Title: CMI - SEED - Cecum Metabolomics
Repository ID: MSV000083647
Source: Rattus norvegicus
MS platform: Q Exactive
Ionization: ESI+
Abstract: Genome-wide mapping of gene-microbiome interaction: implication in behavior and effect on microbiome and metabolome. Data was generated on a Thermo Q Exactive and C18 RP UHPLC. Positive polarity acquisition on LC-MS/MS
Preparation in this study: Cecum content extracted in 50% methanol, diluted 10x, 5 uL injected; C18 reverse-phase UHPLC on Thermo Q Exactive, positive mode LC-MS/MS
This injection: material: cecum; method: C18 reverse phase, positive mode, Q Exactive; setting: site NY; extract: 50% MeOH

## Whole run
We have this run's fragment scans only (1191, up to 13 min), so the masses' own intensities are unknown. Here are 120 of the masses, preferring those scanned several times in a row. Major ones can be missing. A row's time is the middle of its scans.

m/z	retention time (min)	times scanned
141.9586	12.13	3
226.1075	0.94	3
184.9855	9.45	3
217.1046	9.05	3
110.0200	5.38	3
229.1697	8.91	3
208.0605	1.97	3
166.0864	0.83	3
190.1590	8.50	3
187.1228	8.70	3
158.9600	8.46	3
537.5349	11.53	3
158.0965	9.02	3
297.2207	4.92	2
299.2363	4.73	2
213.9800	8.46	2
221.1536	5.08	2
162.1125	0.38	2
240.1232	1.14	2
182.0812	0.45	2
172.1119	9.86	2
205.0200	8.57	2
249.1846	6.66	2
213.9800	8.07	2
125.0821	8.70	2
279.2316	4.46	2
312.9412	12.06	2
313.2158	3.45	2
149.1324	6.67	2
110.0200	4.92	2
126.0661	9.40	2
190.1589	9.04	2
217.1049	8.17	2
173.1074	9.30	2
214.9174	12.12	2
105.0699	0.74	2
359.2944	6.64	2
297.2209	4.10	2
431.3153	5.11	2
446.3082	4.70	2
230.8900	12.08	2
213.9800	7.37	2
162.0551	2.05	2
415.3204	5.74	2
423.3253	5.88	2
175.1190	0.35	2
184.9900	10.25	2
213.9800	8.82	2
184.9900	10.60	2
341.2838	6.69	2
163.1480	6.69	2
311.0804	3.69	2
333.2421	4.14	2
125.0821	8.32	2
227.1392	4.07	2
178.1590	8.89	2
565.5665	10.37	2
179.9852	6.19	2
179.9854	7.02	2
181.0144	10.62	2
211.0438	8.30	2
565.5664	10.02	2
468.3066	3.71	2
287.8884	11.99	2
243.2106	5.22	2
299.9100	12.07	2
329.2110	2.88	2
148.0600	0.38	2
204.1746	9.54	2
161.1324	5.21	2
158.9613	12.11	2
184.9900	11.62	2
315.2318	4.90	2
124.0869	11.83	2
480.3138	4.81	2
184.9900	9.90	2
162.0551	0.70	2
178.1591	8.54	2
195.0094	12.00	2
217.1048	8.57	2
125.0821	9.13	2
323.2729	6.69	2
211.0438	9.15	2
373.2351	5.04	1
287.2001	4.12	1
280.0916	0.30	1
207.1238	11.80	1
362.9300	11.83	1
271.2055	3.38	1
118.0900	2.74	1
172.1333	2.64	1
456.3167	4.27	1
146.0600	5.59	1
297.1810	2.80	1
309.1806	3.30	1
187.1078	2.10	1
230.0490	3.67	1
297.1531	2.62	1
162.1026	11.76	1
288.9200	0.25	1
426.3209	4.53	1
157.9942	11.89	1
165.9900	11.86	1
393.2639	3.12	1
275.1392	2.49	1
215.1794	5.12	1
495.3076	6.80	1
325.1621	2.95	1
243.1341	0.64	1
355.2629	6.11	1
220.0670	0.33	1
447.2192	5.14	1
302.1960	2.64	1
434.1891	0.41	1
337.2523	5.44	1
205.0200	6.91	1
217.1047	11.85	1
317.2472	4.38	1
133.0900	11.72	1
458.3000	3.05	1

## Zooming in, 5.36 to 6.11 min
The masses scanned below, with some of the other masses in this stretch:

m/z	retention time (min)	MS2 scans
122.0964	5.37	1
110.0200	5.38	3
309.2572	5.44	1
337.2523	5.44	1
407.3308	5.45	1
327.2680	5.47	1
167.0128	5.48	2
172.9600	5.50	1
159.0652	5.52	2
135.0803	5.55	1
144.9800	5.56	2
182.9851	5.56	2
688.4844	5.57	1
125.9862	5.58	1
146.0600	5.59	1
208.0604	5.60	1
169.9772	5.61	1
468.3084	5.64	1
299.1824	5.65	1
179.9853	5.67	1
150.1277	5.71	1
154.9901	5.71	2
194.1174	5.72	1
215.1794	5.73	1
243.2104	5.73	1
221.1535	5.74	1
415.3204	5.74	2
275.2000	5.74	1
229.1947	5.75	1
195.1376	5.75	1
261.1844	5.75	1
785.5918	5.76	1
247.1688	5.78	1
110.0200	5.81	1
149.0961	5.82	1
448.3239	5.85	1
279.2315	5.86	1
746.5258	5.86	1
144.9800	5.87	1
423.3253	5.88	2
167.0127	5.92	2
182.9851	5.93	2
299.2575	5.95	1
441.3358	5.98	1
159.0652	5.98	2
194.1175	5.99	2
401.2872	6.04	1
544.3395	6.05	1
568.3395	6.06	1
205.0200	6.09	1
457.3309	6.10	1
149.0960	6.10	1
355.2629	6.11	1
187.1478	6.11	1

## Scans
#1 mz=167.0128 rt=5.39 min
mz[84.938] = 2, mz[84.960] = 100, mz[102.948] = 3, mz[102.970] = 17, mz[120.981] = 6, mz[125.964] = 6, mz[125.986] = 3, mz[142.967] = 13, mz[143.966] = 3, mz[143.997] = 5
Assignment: Likely inorganic or metal-containing ion.

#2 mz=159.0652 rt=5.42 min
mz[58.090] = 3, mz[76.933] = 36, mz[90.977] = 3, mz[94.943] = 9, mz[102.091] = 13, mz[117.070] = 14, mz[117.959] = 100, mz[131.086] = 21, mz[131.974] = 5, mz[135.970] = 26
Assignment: Likely inorganic or metal-containing ion. A better scan would help confirm this.

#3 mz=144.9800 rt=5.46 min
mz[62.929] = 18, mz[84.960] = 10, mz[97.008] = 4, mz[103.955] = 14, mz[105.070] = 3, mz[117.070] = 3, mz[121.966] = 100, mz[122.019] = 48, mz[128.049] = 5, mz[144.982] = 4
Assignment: Likely inorganic or metal-containing ion.

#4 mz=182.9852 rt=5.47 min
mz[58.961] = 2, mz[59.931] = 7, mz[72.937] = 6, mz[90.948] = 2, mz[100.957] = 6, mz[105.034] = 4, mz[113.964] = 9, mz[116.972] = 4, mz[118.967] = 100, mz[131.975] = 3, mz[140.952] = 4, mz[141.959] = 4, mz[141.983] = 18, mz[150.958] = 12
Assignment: Likely inorganic or metal-containing ion.

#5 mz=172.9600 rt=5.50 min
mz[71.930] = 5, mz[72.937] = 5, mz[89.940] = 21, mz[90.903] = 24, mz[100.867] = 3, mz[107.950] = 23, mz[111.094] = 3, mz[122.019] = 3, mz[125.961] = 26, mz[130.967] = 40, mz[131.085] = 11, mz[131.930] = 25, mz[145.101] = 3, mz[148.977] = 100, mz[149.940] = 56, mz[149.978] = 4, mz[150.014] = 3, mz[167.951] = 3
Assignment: Likely inorganic or metal-containing ion.

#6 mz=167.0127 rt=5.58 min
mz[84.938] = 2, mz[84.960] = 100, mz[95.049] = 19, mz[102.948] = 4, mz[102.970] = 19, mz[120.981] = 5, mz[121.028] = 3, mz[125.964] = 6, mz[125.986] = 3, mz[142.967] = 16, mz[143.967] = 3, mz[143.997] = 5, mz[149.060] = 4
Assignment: Likely inorganic or metal-containing ion.

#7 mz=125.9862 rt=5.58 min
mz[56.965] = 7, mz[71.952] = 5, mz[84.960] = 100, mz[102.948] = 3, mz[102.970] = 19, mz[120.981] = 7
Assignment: Likely calcium adduct ion: CaC3H4NO2+.

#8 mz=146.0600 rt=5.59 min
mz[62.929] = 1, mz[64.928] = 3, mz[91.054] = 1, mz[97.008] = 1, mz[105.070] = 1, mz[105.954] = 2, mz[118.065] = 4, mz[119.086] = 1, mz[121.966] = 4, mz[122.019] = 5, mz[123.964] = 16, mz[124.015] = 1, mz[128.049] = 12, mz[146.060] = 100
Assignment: Ion formula C9H8NO+; adduct and structure open.

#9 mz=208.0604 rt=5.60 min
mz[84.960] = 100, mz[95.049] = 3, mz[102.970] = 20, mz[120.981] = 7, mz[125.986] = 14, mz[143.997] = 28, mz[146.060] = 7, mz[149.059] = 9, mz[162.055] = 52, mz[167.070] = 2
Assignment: Ion C10H10NO4+, likely [M+H]+ of C10H9NO4; structure open. Much of the strong signal is not assigned to this ion.

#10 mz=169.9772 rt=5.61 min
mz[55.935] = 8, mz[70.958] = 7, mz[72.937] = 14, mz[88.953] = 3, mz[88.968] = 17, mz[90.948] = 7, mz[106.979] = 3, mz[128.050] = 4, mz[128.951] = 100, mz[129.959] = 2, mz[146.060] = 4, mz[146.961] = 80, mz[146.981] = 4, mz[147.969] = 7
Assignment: Likely inorganic or metal-containing ion.

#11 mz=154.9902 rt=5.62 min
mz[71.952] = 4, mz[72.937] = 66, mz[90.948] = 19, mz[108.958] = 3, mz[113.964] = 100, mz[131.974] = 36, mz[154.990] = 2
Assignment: Likely inorganic or metal-containing ion.

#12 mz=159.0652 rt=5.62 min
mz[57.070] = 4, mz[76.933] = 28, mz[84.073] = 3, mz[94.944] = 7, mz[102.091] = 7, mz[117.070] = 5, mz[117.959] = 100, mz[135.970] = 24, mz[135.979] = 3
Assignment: Likely inorganic or metal-containing ion.

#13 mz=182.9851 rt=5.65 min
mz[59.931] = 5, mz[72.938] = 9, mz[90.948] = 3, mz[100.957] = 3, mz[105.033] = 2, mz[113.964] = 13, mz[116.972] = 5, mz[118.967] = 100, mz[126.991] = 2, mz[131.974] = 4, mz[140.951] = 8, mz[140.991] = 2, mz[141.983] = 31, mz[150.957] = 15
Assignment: Likely inorganic or metal-containing ion.

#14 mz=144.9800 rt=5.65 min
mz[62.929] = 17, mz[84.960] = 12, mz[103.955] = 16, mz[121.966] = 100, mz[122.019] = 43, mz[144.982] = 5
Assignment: Likely inorganic or metal-containing ion.

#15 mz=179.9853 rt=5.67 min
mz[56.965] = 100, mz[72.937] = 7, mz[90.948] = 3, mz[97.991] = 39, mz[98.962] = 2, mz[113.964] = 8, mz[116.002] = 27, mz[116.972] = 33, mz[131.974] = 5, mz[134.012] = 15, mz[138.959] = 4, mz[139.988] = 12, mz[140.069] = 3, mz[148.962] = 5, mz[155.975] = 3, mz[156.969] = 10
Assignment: Likely inorganic or metal-containing ion.

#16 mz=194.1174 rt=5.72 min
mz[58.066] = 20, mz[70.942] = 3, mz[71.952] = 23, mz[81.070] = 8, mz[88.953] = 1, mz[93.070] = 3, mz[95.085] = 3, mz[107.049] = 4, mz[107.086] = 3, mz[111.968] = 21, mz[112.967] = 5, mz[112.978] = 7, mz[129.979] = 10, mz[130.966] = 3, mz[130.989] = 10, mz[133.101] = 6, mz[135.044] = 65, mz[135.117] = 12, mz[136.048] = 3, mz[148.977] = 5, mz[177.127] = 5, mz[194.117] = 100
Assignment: Ion C11H16NO2+, likely [M]+ of C11H16NO2; structure open.
Fragment ions: 58.066 = C3H8N+; 81.070 = C6H9+; 93.070 = C7H9+; 95.085 = C7H11+; 107.049 = C7H7O+; 107.086 = C8H11+; 133.101 = C10H13+; 135.044 = C8H7O2+; 135.117 = C10H15+; 194.117 = C11H16NO2+ (precursor)
Possible structures for C11H16NO2 [M]+ (probability): (4-carboxyphenyl)methyl-trimethylazanium, C[N+](C)(C)Cc1ccc(C(=O)O)cc1: 48%; (3-carboxyphenyl)methyl-trimethylazanium, C[N+](C)(C)Cc1cccc(C(=O)O)c1: 3%; something else: 49%

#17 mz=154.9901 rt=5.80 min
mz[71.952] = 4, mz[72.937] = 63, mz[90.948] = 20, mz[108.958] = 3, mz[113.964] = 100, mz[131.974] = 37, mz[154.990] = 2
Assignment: Likely inorganic or metal-containing ion.

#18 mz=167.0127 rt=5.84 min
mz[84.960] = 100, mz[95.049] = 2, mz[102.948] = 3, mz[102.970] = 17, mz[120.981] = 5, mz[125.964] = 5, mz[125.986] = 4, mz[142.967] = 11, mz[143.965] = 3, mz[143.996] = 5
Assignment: Likely inorganic or metal-containing ion.

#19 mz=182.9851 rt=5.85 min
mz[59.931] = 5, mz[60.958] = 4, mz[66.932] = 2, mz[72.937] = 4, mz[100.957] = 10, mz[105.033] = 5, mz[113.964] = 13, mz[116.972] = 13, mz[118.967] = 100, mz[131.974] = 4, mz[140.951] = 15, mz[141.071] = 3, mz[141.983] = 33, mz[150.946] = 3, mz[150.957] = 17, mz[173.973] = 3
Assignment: Likely inorganic or metal-containing ion.

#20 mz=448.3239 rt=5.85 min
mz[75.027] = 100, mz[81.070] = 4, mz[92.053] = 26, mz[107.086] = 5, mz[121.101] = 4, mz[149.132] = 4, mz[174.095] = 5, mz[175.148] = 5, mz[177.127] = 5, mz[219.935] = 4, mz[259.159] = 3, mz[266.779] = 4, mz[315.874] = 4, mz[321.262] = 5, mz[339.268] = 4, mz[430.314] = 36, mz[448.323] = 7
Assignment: Tentative composition C27H46NO2S+.
Fragment ions: 75.027 = C3H7S+; 81.070 = C6H9+; 92.053 = C3H10NS+; 107.086 = C8H11+; 121.101 = C9H13+; 149.132 = C11H17+; 174.095 = C8H16NOS+; 175.148 = C13H19+; 177.127 = C12H17O+; 321.262 = C21H37S+; 430.314 = C27H44NOS+; 448.323 = C27H46NO2S+ (precursor)
Possible structures for C27H47NO3S [M+H-H2O]+ (probability): CSCCNC(=O)CCC(C)C1CCC2C3C(O)CC4CC(O)CCC4(C)C3CCC12C: 41%; CSCCNC(=O)CCC(C)C1CCC2C3CCC4CC(O)CCC4(C)C3CC(O)C12C: 5%; something else: 54%

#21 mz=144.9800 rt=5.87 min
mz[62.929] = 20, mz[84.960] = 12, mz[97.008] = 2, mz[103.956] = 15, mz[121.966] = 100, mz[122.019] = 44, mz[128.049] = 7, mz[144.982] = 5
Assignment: Likely inorganic or metal-containing ion.

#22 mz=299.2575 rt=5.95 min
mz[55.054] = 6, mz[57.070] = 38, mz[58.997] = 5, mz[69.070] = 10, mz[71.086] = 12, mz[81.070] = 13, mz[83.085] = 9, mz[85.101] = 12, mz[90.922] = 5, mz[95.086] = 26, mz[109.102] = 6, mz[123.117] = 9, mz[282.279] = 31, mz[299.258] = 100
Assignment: Probably MG 15:0, C18H36O4, as [M+H-H2O]+.
Fragment ions: 55.054 = C4H7+; 57.070 = C4H9+; 69.070 = C5H9+; 71.086 = C5H11+; 81.070 = C6H9+; 83.085 = C6H11+; 85.101 = C6H13+; 95.086 = C7H11+; 109.102 = C8H13+; 123.117 = C9H15+; 299.258 = C18H35O3+ (precursor)

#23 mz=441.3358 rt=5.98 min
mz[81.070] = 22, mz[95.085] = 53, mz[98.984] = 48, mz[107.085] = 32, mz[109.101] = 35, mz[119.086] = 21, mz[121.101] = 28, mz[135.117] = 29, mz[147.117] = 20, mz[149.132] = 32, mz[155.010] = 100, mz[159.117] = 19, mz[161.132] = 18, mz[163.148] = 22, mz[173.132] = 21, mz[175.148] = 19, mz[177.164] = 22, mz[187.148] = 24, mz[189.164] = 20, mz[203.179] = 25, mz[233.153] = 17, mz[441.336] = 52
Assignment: Ion formula C29H45O3+; adduct and structure open. A better scan would help confirm this.
Fragment ions: 81.070 = C6H9+; 95.085 = C7H11+; 107.085 = C8H11+; 109.101 = C8H13+; 119.086 = C9H11+; 121.101 = C9H13+; 135.117 = C10H15+; 147.117 = C11H15+; 149.132 = C11H17+; 159.117 = C12H15+; 161.132 = C12H17+; 163.148 = C12H19+; 173.132 = C13H17+; 175.148 = C13H19+; 177.164 = C13H21+; 187.148 = C14H19+; 189.164 = C14H21+; 203.179 = C15H23+; 233.153 = C15H21O2+; 441.336 = C29H45O3+ (precursor)

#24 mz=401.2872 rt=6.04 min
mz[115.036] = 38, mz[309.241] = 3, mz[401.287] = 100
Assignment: Ion C20H42NaO6+, likely [M+Na]+ of C20H42O6; structure open.
Fragment ions: 115.036 = C3H8NaO3+; 309.241 = C17H34NaO3+; 401.287 = C20H42NaO6+ (precursor)

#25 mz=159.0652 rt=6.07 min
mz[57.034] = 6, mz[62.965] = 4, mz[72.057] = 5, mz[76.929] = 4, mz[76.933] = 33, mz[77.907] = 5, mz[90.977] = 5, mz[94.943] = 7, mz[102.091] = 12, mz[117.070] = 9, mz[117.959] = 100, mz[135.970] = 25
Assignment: Likely inorganic or metal-containing ion.

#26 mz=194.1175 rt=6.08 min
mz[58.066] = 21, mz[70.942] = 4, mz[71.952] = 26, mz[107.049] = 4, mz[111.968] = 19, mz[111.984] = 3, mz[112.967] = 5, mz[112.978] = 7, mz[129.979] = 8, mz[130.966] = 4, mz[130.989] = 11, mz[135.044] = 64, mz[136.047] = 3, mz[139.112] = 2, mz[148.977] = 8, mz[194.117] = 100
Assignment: Ion C11H16NO2+, likely [M]+ of C11H16NO2; structure open.
Fragment ions: 58.066 = C3H8N+; 107.049 = C7H7O+; 135.044 = C8H7O2+; 194.117 = C11H16NO2+ (precursor)
Possible structures for C11H16NO2 [M]+ (probability): (4-carboxyphenyl)methyl-trimethylazanium, C[N+](C)(C)Cc1ccc(C(=O)O)cc1: 48%; (3-carboxyphenyl)methyl-trimethylazanium, C[N+](C)(C)Cc1cccc(C(=O)O)c1: 3%; something else: 49%

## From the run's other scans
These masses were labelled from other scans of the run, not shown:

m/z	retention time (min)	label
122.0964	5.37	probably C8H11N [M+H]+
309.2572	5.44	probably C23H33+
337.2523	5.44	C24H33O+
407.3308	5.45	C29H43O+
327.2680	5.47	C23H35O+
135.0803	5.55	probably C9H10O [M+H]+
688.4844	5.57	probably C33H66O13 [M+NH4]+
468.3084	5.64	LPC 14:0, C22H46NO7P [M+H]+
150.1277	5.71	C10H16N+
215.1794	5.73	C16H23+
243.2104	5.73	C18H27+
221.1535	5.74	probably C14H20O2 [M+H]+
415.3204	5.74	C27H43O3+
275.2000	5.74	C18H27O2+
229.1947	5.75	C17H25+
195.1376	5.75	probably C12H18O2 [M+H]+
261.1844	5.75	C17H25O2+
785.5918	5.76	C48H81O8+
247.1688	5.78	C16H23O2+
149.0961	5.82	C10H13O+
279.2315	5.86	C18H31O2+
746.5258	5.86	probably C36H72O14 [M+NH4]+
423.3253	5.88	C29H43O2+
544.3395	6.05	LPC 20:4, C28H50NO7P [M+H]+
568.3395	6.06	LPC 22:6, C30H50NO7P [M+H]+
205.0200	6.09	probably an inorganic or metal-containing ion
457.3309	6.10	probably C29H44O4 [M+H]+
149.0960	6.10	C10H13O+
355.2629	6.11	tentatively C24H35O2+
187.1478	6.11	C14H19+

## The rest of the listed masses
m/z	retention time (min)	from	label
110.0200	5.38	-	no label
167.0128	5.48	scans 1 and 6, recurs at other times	probably an inorganic or metal-containing ion (perhaps background, or a peak's tail)
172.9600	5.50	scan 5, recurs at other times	probably an inorganic or metal-containing ion (perhaps background, or a peak's tail)
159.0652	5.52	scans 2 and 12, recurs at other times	probably an inorganic or metal-containing ion (perhaps background, or a peak's tail)
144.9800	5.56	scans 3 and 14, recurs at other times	probably an inorganic or metal-containing ion (perhaps background, or a peak's tail)
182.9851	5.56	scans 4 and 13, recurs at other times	probably an inorganic or metal-containing ion (perhaps background, or a peak's tail)
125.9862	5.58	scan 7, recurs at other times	probably a calcium adduct ion (perhaps background, or a peak's tail)
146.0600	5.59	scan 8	probably C9H8NO+
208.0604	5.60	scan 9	probably C10H9NO4 [M+H]+ (the spectrum may be mixed)
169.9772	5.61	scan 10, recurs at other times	probably an inorganic or metal-containing ion (perhaps background, or a peak's tail)
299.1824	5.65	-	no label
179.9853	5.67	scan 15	probably an inorganic or metal-containing ion
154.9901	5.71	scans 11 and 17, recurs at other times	probably an inorganic or metal-containing ion (perhaps background, or a peak's tail)
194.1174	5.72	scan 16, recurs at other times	probably C11H16NO2 [M]+ (perhaps background, or a peak's tail)
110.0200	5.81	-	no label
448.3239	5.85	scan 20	tentatively C27H46NO2S+
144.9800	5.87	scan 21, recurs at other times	probably an inorganic or metal-containing ion (perhaps background, or a peak's tail)
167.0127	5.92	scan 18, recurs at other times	probably an inorganic or metal-containing ion (perhaps background, or a peak's tail)
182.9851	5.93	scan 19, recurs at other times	probably an inorganic or metal-containing ion (perhaps background, or a peak's tail)
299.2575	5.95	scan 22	likely MG 15:0, C18H36O4 [M+H-H2O]+
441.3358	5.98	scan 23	probably C29H45O3+
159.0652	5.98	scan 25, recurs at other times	probably an inorganic or metal-containing ion (perhaps background, or a peak's tail)
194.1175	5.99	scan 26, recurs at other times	probably C11H16NO2 [M]+ (perhaps background, or a peak's tail)
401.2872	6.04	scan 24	probably C20H42O6 [M+Na]+